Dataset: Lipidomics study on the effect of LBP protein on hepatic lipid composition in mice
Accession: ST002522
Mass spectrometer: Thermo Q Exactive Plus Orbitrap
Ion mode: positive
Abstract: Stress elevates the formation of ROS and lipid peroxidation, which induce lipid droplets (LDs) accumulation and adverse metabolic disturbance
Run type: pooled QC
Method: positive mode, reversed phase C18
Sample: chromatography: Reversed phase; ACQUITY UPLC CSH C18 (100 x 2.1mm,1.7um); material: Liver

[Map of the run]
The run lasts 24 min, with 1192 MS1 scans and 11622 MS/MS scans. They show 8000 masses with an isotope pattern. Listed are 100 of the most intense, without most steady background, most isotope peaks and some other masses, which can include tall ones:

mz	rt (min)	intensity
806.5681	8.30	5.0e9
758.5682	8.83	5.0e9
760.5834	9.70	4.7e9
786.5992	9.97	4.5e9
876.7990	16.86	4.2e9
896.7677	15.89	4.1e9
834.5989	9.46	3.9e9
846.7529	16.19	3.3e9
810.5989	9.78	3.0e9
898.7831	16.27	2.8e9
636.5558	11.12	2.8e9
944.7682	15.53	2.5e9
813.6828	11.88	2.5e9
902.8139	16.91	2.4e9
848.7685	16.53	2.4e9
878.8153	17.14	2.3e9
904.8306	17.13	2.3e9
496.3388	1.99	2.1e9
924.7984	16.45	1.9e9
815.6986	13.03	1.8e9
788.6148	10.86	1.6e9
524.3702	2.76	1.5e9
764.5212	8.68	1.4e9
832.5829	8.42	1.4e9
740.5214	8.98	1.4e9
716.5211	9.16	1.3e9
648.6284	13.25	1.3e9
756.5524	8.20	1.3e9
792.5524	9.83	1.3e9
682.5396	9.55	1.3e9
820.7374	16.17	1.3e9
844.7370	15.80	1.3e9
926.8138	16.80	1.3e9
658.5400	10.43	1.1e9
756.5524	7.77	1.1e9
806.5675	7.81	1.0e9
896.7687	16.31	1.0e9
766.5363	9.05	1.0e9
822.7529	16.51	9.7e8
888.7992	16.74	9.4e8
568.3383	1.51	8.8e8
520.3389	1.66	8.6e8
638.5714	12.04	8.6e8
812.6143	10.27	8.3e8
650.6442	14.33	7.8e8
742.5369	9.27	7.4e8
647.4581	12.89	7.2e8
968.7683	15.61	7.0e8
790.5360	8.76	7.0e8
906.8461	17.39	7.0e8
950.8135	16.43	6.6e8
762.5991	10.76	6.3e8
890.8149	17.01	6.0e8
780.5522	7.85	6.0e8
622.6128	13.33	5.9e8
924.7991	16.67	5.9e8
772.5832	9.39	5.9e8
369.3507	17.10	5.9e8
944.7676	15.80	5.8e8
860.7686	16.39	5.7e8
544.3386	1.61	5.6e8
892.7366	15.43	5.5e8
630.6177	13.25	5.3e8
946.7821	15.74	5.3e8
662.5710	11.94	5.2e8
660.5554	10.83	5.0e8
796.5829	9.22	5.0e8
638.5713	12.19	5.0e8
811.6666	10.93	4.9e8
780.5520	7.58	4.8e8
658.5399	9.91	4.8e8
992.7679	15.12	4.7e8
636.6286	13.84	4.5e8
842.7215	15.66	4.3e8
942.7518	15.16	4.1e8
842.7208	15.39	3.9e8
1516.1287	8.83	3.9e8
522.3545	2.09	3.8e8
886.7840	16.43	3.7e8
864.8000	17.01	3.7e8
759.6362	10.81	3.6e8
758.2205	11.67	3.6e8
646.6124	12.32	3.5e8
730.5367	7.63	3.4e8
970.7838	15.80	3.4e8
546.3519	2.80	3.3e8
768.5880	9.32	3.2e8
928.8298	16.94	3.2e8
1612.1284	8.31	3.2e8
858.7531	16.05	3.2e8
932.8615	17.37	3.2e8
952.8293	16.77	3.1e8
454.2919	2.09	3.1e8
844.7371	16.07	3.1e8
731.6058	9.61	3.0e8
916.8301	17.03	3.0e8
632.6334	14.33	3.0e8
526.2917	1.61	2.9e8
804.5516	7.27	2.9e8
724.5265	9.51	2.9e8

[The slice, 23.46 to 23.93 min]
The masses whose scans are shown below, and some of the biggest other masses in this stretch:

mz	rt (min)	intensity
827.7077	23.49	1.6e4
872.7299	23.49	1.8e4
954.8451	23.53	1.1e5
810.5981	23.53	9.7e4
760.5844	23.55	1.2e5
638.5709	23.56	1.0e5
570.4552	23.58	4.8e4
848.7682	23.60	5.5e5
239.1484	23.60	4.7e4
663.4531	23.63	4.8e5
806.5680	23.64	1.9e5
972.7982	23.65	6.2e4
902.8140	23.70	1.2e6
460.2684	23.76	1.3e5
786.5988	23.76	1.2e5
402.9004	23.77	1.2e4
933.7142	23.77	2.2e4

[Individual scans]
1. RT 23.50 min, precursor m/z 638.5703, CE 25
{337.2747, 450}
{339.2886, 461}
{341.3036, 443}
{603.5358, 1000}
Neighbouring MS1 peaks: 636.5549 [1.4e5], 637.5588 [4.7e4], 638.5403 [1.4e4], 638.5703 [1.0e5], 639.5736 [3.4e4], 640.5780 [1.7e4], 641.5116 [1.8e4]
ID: Likely formula C39H72O5 ([M+NH4]+, ion C39H76NO5+). Likely class: Glycerolipids.

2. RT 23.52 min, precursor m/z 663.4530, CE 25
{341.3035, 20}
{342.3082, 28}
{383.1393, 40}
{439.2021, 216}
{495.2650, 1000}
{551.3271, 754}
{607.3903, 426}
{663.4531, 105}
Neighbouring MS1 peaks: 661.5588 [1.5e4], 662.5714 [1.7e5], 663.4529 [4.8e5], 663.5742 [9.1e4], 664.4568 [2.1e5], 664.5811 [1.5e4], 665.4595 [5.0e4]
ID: Putatively Tris(2,4-di-tert-butylphenyl)phosphate (C42H63O4P, [M+H]+): CC(C)(C)c1ccc(OP(=O)(Oc2ccc(C(C)(C)C)cc2C(C)(C)C)Oc2ccc(C(C)(C)C)cc2C(C)(C)C)c(C(C)(C)C)c1

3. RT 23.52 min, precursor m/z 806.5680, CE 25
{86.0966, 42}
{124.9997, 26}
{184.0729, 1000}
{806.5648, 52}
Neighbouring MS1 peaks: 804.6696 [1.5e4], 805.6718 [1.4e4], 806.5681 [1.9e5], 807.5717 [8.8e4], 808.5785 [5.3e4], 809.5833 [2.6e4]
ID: Level 3: PC 38:6 | C46H80NO8P | [M+H]+.

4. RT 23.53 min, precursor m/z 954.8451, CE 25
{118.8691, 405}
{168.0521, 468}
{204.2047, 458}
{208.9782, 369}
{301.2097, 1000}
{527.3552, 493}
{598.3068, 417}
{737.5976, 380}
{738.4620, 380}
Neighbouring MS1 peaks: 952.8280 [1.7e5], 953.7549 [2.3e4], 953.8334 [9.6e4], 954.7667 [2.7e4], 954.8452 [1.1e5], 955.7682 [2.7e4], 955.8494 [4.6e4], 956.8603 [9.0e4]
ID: Best ion formula, uncertain: C61H112NO6+. Much of the strong signal is not assigned to this ion.

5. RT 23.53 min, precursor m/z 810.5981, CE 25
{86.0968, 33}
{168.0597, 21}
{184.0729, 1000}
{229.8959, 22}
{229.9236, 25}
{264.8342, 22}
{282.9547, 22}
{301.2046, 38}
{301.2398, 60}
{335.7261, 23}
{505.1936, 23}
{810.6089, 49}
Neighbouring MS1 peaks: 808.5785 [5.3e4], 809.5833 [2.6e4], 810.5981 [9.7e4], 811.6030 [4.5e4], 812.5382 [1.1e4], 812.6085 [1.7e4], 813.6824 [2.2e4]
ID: Lipid: PC 38:4 (C46H84NO8P, [M+H]+).

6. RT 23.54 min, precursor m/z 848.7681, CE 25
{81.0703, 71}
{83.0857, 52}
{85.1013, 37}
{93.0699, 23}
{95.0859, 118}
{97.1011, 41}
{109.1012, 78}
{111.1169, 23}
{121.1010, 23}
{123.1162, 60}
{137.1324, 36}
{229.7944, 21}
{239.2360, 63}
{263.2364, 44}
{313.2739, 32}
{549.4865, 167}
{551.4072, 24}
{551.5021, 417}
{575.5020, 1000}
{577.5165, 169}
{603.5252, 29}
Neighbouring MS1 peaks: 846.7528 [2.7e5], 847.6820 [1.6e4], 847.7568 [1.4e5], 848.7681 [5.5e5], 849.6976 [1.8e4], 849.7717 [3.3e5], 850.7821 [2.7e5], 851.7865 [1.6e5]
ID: [M+NH4]+ of TG 50:2, C53H98O6 (rule-based lipid annotation). Only the total of carbons and double bonds is known.

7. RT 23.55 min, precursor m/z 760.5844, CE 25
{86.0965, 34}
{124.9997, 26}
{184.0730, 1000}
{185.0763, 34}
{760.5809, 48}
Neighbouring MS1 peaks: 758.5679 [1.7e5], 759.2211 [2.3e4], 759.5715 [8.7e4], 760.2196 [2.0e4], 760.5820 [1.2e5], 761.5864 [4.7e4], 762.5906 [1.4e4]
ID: [M+H]+ of PC 34:1, C42H82NO8P (rule-based lipid annotation). Sum composition; the individual chains are not resolved.

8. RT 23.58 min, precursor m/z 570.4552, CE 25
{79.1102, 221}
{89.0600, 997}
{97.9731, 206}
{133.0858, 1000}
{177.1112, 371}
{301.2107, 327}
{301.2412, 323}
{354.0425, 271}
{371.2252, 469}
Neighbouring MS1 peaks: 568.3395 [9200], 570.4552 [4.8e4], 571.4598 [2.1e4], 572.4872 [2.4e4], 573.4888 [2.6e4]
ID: Best ion formula, uncertain: C29H64NO9+. This spectrum alone may not be enough to confirm it.

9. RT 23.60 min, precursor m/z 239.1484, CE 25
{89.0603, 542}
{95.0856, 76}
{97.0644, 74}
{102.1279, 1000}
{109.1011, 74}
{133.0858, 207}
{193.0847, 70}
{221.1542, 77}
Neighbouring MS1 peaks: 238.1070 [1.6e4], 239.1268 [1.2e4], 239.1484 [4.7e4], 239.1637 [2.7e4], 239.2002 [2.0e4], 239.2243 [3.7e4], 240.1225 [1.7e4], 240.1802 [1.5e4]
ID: Best ion formula, uncertain: C10H23O6+. Much of the strong signal is not assigned to this ion. The spectrum may be mixed.

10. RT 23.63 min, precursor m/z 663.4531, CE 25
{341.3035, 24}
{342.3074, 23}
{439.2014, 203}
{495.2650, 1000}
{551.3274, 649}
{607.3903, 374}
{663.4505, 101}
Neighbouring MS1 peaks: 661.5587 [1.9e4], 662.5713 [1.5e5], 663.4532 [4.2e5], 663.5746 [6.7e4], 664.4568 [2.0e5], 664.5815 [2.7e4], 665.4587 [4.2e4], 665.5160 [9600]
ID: [M+H]+ of Tris(2,4-di-tert-butylphenyl)phosphate (C42H63O4P); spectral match. c1(OP(=O)(Oc2ccc(C(C)(C)C)cc2C(C)(C)C)Oc2ccc(C(C)(C)C)cc2C(C)(C)C)ccc(C(C)(C)C)cc1C(C)(C)C

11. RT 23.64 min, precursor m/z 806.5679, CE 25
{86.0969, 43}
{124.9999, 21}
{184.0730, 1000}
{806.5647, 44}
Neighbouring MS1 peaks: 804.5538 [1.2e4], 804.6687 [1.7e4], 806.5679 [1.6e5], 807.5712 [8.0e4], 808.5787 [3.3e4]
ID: Lipid: PC 38:6 (C46H80NO8P, [M+H]+).

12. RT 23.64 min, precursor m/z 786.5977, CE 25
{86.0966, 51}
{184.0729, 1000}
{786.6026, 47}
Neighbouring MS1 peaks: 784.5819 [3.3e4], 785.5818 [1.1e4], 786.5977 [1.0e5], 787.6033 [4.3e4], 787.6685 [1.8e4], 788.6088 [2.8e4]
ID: The ion is C44H85NO8P+. Likely class: Glycerophospholipids.

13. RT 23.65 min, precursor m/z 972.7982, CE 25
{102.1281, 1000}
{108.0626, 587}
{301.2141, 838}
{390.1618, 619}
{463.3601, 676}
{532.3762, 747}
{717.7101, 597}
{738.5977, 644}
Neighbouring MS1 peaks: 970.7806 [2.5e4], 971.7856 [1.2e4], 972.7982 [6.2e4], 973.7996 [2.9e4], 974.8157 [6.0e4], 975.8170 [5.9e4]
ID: Best ion formula, uncertain: C61H107NNaO6+. Another ion of the same compound would help confirm this.

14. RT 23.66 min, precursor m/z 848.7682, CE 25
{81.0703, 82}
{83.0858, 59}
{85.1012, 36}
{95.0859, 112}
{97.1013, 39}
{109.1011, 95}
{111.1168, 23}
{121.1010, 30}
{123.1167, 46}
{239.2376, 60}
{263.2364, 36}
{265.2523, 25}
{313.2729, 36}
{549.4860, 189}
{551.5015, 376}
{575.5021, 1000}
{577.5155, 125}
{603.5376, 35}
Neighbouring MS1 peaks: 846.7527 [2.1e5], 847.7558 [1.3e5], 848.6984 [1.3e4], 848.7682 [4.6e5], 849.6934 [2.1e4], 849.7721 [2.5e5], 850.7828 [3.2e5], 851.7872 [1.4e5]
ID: Level 3: TG 50:2 | C53H98O6 | [M+NH4]+.

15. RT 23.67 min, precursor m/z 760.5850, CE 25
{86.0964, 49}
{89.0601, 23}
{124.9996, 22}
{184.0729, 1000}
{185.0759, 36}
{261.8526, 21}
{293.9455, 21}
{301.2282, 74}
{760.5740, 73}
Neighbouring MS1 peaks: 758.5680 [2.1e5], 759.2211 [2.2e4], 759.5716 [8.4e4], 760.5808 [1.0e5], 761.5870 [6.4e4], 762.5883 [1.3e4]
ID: PC 34:1, C42H82NO8P, [M+H]+; phosphatidylcholine by its class-specific fragments. Only the total of carbons and double bonds is known.

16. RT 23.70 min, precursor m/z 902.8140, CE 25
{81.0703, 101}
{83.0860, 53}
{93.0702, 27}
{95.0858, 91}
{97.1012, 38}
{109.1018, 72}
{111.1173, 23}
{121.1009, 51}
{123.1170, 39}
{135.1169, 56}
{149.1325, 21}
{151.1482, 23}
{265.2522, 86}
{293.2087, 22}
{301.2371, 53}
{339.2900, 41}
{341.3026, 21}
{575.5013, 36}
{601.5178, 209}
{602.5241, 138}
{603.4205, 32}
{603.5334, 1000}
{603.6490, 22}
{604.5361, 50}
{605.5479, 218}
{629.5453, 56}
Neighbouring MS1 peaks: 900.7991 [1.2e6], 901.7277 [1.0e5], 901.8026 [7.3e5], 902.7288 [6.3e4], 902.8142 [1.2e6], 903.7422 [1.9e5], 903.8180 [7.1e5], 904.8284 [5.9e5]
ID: triacylglycerol; TG 54:3; C57H104O6; [M+NH4]+.

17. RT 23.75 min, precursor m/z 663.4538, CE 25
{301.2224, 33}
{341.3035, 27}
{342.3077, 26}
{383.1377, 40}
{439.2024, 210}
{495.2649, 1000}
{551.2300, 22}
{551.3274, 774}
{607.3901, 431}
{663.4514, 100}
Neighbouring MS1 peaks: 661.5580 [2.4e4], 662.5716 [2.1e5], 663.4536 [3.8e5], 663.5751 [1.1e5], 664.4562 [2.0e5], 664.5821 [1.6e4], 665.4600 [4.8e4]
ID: [M+H]+ of Tris(2,4-di-tert-butylphenyl)phosphate (C42H63O4P); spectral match. CC(C)(C)c1ccc(OP(=O)(Oc2ccc(C(C)(C)C)cc2C(C)(C)C)Oc2ccc(C(C)(C)C)cc2C(C)(C)C)c(C(C)(C)C)c1 Stereochemistry is not determined.

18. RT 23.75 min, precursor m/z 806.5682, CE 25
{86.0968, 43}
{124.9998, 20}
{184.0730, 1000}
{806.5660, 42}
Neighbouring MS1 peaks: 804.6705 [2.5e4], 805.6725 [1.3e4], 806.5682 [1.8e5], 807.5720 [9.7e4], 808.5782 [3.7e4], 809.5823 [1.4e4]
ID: PC 38:6, C46H80NO8P, [M+H]+; phosphatidylcholine by its class-specific fragments.

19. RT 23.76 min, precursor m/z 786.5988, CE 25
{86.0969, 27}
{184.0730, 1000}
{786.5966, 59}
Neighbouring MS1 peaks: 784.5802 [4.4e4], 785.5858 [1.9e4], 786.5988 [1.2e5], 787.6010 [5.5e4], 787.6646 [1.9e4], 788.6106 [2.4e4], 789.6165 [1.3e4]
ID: PC 36:2, C44H84NO8P, [M+H]+; phosphatidylcholine by its class-specific fragments.

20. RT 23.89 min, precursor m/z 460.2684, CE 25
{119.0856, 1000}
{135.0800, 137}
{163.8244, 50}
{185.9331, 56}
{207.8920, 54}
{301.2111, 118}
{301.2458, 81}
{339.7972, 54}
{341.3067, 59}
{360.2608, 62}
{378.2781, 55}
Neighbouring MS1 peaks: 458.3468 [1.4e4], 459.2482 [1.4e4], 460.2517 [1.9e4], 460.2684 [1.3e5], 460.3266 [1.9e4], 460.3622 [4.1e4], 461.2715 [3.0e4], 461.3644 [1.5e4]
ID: Best ion formula, uncertain: C26H38NO6+. A better scan would help confirm this.

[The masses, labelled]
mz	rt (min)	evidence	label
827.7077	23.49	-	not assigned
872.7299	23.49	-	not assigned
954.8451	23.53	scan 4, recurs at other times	tentatively C61H112NO6+ (the spectrum may be mixed) (perhaps background, or a peak's tail)
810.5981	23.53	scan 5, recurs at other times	PC 38:4, C46H84NO8P [M+H]+ (perhaps background, or a peak's tail)
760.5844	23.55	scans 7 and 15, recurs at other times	PC 34:1, C42H82NO8P [M+H]+ (perhaps background, or a peak's tail)
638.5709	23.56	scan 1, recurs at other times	probably C39H72O5 [M+NH4]+ (perhaps background, or a peak's tail)
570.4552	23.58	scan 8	tentatively C29H64NO9+
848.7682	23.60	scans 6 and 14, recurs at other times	TG 50:2, C53H98O6 [M+NH4]+ (perhaps background, or a peak's tail)
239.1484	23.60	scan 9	tentatively C10H23O6+ (the spectrum may be mixed)
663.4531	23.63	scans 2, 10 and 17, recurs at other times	putatively Tris(2,4-di-tert-butylphenyl)phosphate, C42H63O4P [M+H]+, usually a lab contaminant (perhaps background, or a peak's tail)
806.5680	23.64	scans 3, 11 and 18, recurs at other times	PC 38:6, C46H80NO8P [M+H]+ (perhaps background, or a peak's tail)
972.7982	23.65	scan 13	tentatively C61H107NNaO6+
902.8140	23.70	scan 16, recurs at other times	TG 54:3, C57H104O6 [M+NH4]+ (perhaps background, or a peak's tail)
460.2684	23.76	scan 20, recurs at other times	tentatively C26H38NO6+ (perhaps background, or a peak's tail)
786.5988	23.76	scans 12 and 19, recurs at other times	PC 36:2, C44H84NO8P [M+H]+ (perhaps background, or a peak's tail)
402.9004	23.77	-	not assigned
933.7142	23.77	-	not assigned